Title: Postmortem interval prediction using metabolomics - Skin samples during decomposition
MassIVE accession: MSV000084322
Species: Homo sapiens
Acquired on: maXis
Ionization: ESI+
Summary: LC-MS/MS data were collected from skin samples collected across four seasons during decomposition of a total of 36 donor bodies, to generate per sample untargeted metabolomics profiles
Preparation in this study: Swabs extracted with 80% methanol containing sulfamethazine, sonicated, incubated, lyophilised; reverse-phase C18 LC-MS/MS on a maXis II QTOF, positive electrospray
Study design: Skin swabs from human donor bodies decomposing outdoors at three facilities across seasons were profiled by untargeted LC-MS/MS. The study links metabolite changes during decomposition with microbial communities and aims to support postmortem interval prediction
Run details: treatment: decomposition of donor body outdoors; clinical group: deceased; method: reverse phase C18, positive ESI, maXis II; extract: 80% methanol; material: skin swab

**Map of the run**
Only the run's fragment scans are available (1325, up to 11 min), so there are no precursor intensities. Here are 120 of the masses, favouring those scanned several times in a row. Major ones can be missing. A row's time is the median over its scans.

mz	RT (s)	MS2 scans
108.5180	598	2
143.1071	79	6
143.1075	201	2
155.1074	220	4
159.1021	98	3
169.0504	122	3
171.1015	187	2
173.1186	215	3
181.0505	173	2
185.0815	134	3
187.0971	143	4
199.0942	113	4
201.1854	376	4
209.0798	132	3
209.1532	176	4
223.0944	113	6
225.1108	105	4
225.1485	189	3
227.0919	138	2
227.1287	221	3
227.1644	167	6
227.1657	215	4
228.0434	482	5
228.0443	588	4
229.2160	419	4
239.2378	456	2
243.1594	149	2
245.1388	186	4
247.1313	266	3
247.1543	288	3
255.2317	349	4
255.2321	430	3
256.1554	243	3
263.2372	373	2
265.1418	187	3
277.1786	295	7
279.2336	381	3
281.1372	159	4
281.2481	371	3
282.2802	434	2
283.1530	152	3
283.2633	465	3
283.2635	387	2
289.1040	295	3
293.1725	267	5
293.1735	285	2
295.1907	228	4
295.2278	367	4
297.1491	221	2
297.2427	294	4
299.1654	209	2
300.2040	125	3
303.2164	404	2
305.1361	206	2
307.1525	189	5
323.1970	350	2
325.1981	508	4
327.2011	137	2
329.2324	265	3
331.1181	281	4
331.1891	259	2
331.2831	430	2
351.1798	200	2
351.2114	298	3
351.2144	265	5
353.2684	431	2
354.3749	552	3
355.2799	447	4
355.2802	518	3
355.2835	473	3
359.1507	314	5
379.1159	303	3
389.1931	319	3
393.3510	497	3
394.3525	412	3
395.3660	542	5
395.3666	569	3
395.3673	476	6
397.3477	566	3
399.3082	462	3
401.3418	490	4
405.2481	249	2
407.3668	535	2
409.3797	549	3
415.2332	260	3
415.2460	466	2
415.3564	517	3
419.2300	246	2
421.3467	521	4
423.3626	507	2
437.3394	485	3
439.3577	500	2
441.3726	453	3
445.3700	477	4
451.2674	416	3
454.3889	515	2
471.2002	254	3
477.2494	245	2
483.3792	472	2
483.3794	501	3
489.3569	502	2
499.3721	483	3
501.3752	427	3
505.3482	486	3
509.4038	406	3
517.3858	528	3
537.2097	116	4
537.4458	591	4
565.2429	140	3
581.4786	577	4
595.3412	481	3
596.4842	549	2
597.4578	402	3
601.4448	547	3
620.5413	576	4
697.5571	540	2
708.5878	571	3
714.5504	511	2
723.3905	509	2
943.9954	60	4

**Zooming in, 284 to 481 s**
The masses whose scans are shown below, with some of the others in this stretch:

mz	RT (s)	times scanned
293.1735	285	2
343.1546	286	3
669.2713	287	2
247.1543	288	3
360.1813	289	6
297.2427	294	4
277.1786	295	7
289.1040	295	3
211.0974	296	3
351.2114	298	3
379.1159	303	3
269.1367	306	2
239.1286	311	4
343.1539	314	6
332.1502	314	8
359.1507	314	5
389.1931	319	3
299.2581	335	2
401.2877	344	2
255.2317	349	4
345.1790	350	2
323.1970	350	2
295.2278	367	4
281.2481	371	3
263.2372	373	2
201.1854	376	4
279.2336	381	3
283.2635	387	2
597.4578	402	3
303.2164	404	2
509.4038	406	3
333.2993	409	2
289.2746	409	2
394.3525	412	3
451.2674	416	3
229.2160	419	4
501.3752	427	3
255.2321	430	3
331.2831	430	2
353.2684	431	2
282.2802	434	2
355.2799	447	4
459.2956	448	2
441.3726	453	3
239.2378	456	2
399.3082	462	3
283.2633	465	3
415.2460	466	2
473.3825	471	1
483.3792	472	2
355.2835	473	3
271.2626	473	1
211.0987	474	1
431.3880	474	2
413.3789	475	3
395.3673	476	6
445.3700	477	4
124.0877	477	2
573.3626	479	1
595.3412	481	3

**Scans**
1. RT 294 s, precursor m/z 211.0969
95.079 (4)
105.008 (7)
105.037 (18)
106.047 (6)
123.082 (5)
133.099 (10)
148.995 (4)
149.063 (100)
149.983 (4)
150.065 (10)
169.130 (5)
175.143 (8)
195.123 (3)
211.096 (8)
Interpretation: Composition C11H15O4+; not identified further. This scan alone may not settle the call. Some main peaks are unassigned, so the spectrum may be mixed.

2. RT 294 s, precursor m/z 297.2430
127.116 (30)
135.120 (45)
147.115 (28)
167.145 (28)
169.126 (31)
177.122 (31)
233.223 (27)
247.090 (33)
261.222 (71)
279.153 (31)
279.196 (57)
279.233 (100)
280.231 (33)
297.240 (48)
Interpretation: Best ion formula, uncertain: C18H33O3+. Some main peaks are unassigned, so the spectrum may be mixed.

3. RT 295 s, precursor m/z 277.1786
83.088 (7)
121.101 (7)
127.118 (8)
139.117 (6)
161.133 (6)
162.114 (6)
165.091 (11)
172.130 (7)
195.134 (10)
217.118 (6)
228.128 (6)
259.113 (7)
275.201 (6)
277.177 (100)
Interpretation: Best ion formula, uncertain: C15H26NaO3+. This scan alone may not settle the call.

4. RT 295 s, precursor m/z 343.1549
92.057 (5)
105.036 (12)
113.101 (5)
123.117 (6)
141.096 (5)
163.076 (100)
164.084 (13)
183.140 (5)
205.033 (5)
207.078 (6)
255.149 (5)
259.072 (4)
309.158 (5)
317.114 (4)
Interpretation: [M+H]+ of C20H22O5; best candidate, uncertain: Di(propylene glycol) dibenzoate, CC(COCC(C)OC(=O)c1ccccc1)OC(=O)c1ccccc1.
Chance of each structure for C20H22O5 [M+H]+:
Di(propylene glycol) dibenzoate, CC(COCC(C)OC(=O)c1ccccc1)OC(=O)c1ccccc1 0.63
2-(2-benzoyloxypropoxy)propyl benzoate, CC(COC(=O)c1ccccc1)OCC(C)OC(=O)c1ccccc1 0.04
none of these 0.33
Peaks:
m/z 123.117 C9H15+
m/z 163.076 C10H11O2+

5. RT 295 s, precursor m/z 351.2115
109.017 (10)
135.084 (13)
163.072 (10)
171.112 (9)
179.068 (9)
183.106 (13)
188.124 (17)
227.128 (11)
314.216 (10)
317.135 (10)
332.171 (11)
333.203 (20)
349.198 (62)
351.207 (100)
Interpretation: Tentative formulas, best first: C15H31N2O7+, score 0.36. Neutral losses: H2O to 333.203.

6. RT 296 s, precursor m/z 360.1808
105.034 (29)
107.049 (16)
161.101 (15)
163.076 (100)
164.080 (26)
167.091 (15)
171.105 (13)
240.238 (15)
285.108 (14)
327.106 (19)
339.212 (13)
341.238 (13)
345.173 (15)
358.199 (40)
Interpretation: Best ion formula, uncertain: C20H26NO5+. This scan alone may not settle the call.

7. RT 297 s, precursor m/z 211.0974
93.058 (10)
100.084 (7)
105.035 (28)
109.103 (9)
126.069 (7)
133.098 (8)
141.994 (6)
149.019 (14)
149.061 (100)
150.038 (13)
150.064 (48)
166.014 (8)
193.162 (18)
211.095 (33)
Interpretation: Composition C11H15O4+; not identified further. This scan alone may not settle the call.

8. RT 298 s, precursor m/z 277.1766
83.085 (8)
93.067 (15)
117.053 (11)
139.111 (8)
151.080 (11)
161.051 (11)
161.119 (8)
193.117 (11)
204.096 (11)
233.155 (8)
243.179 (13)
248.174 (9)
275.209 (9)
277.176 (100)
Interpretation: Best ion formula, uncertain: C15H26NaO3+. This scan alone may not settle the call.

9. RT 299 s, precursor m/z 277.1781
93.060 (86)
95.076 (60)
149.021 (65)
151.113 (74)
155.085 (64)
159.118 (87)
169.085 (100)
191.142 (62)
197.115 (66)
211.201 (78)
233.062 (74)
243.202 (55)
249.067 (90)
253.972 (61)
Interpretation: Low-mass fragments fit 151.113 C10H15O+.

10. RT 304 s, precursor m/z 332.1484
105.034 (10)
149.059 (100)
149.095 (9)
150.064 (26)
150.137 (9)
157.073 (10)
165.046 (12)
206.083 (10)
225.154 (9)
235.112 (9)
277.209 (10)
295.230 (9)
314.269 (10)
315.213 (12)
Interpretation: Best ion formula, uncertain: C18H22NO5+.
Chance of each structure for C18H18O5 [M+NH4]+:
Diethylene glycol dibenzoate, O=C(OCCOCCOC(=O)c1ccccc1)c1ccccc1 0.19
none of these 0.81
Peaks:
m/z 105.034 C7H5O+
m/z 149.059 C9H9O2+
m/z 149.095 C10H13O+
m/z 206.083 C11H12NO3+
m/z 235.112 C17H15O+

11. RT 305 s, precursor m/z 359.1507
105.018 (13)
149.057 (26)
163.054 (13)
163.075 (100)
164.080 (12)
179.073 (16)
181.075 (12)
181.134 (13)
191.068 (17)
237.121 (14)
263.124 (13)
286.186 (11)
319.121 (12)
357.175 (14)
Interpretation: Composition C20H23O6+; not identified further. This scan alone may not settle the call. Some main peaks are unassigned, so the spectrum may be mixed.

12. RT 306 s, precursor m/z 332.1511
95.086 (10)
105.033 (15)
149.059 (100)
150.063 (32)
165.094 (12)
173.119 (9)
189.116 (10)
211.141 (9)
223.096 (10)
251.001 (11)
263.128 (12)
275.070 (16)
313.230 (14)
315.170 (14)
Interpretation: Ion C18H22NO5+, likely [M+NH4]+ of C18H18O5; structure open. This scan alone may not settle the call.
Chance of each structure for C18H18O5 [M+NH4]+:
Diethylene glycol dibenzoate, O=C(OCCOCCOC(=O)c1ccccc1)c1ccccc1 0.32
none of these 0.68
Peaks:
m/z 95.086 C7H11+
m/z 105.033 C7H5O+
m/z 149.059 C9H9O2+
m/z 223.096 C12H15O4+
m/z 263.128 C15H19O4+ (C3H3NO lost)

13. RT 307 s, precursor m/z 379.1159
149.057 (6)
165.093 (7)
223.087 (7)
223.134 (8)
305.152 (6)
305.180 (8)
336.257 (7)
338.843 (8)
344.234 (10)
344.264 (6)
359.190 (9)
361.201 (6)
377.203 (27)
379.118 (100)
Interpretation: Best ion formula, uncertain: C20H20NaO6+. Another ion of the same compound would help confirm this.

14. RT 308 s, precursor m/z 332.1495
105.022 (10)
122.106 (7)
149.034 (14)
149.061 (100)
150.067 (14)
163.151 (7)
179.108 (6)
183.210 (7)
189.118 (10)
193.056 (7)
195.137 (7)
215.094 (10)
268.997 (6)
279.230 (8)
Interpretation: Best ion formula, uncertain: C18H22NO5+.
Peaks:
m/z 149.061 C9H9O2+
m/z 179.108 C11H15O2+
m/z 195.137 C12H19O2+

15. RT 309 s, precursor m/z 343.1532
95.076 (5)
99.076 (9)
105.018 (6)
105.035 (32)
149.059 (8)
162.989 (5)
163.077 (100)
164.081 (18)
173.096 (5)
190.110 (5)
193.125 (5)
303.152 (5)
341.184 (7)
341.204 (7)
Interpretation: [M+H]+ of C20H22O5; best candidate, uncertain: Di(propylene glycol) dibenzoate, CC(COCC(C)OC(=O)c1ccccc1)OC(=O)c1ccccc1.
Chance of each structure for C20H22O5 [M+H]+:
Di(propylene glycol) dibenzoate, CC(COCC(C)OC(=O)c1ccccc1)OC(=O)c1ccccc1 0.54
2-(2-benzoyloxypropoxy)propyl benzoate, CC(COC(=O)c1ccccc1)OCC(C)OC(=O)c1ccccc1 0.08
3-(3-benzoyloxypropoxy)propyl benzoate, O=C(OCCCOCCCOC(=O)c1ccccc1)c1ccccc1 0.07
none of these 0.31
Peaks:
m/z 105.018 C3H5O4+
m/z 149.059 C9H9O2+
m/z 163.077 C10H11O2+
m/z 173.096 C12H13O+

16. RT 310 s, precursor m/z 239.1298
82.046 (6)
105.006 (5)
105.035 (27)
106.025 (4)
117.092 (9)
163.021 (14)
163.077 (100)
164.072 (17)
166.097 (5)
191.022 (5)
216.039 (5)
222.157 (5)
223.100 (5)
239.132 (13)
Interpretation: Ion C13H19O4+, likely [M+H]+ of C13H18O4; structure open. This scan alone may not settle the call.
Peaks:
m/z 105.035 C7H5O+
m/z 117.092 C6H13O2+
m/z 163.077 C10H11O2+ (C3H8O2 lost)

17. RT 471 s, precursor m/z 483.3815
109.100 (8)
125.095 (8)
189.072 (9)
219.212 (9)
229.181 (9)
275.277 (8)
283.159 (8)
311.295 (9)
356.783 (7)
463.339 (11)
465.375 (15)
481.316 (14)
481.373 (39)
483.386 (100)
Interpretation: Best ion formula, uncertain: C32H51O3+.

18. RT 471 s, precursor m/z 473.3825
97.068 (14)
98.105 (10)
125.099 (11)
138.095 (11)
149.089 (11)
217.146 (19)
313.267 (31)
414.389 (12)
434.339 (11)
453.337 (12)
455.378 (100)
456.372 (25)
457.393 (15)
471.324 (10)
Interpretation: Composition C27H53O6+; not identified further. This scan alone may not settle the call. Some main peaks are unassigned, so the spectrum may be mixed.

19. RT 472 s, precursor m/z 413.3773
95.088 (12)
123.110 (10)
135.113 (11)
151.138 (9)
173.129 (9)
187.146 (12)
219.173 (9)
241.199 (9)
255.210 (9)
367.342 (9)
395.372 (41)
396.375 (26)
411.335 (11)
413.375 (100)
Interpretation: Composition C29H49O+; not identified further.

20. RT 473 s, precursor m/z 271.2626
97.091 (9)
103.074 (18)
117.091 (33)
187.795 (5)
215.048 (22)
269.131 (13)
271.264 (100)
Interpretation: Ion C17H35O2+, likely [M+H]+ of C17H34O2; structure open.
Peaks:
m/z 103.074 C5H11O2+
m/z 117.091 C6H13O2+
m/z 271.264 C17H35O2+ (precursor)

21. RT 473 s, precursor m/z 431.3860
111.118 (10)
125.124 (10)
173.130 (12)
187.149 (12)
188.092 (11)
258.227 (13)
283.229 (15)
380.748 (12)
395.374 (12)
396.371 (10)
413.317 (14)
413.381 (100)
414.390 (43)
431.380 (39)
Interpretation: Best ion formula, uncertain: C29H51O2+. This scan alone may not settle the call.
Peaks:
m/z 111.118 C8H15+
m/z 187.149 C14H19+
m/z 413.381 C29H49O+ (H2O lost)

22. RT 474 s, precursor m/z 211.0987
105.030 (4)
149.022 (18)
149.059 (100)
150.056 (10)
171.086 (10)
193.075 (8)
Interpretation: [M+H]+ of C11H14O4; best candidate, uncertain: 2-(2-Hydroxyethoxy)ethyl benzoate, O=C(OCCOCCO)c1ccccc1.
Chance of each structure for C11H14O4 [M+H]+:
2-(2-Hydroxyethoxy)ethyl benzoate, O=C(OCCOCCO)c1ccccc1 0.54
2-(1-hydroxyethoxy)ethyl benzoate, CC(O)OCCOC(=O)c1ccccc1 0.04
none of these 0.42
Peaks:
m/z 149.022 C8H5O3+
m/z 149.059 C9H9O2+ (C2H6O2 lost)

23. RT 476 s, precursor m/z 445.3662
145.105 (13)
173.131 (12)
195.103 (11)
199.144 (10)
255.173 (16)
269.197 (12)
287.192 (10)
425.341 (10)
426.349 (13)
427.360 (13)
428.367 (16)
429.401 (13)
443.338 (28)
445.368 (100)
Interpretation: Best ion formula, uncertain: C29H49O3+. This scan alone may not settle the call.

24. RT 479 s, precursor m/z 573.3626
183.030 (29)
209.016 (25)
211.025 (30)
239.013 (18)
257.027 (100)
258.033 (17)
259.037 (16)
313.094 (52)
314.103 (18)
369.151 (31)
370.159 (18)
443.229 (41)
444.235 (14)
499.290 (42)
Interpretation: Best ion formula, uncertain: C30H53O10+. This scan alone may not settle the call.
Peaks:
m/z 183.030 C8H7O5+
m/z 211.025 C9H7O6+
m/z 257.027 C10H9O8+
m/z 313.094 C14H17O8+
m/z 443.229 C22H35O9+
m/z 499.290 C26H43O9+ (C4H10O lost)

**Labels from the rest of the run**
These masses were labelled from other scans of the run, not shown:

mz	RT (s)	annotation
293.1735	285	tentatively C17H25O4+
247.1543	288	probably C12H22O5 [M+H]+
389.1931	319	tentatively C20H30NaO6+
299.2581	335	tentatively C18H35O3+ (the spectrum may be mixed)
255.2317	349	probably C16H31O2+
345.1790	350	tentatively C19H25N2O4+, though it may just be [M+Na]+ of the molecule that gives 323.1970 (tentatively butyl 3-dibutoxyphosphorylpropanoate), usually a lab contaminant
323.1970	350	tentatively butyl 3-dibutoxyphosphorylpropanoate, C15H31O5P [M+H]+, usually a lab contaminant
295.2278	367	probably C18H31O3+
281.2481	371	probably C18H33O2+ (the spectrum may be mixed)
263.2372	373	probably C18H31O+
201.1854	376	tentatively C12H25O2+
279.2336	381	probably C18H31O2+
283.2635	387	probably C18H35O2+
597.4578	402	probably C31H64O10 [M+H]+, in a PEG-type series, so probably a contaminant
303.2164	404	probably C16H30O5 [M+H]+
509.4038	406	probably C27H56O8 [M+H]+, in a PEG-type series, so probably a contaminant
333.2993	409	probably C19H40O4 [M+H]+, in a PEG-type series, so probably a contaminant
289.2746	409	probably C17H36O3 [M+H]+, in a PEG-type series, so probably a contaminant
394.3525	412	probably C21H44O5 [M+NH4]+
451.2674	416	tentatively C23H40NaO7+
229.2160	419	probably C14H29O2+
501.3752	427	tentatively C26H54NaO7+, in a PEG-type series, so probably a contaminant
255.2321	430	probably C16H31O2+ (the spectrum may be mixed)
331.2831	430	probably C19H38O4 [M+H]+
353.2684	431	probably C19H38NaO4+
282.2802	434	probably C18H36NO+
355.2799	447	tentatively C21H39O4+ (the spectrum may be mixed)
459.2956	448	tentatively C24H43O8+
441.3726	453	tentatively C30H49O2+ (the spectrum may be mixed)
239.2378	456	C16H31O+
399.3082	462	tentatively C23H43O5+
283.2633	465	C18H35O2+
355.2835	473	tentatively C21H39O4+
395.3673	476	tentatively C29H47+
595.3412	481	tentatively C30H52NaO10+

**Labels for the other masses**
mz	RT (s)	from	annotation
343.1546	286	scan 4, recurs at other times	tentatively Di(propylene glycol) dibenzoate, C20H22O5 [M+H]+, usually a lab contaminant (perhaps background, or a peak's tail)
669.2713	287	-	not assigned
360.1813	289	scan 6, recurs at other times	tentatively C20H26NO5+ (perhaps background, or a peak's tail)
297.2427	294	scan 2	tentatively C18H33O3+ (the spectrum may be mixed)
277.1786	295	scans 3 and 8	tentatively C15H26NaO3+
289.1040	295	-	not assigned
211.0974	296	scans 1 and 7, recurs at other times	probably C11H15O4+ (the spectrum may be mixed) (perhaps background, or a peak's tail)
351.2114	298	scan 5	not assigned
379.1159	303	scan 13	tentatively C20H20NaO6+
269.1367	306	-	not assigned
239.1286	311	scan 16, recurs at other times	probably C13H18O4 [M+H]+ (perhaps background, or a peak's tail)
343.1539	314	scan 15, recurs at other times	tentatively Di(propylene glycol) dibenzoate, C20H22O5 [M+H]+, usually a lab contaminant (perhaps background, or a peak's tail)
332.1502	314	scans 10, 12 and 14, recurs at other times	probably C18H18O5 [M+NH4]+ (perhaps background, or a peak's tail)
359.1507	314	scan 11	probably C20H23O6+ (the spectrum may be mixed)
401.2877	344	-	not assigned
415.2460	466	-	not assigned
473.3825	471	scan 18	probably C27H53O6+ (the spectrum may be mixed)
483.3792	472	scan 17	tentatively C32H51O3+
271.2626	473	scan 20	probably C17H34O2 [M+H]+
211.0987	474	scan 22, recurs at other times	tentatively 2-(2-Hydroxyethoxy)ethyl benzoate, C11H14O4 [M+H]+, usually a lab contaminant (perhaps background, or a peak's tail)
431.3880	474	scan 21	tentatively C29H51O2+
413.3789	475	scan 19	probably C29H49O+
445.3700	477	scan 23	tentatively C29H49O3+
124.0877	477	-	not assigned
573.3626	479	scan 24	tentatively C30H53O10+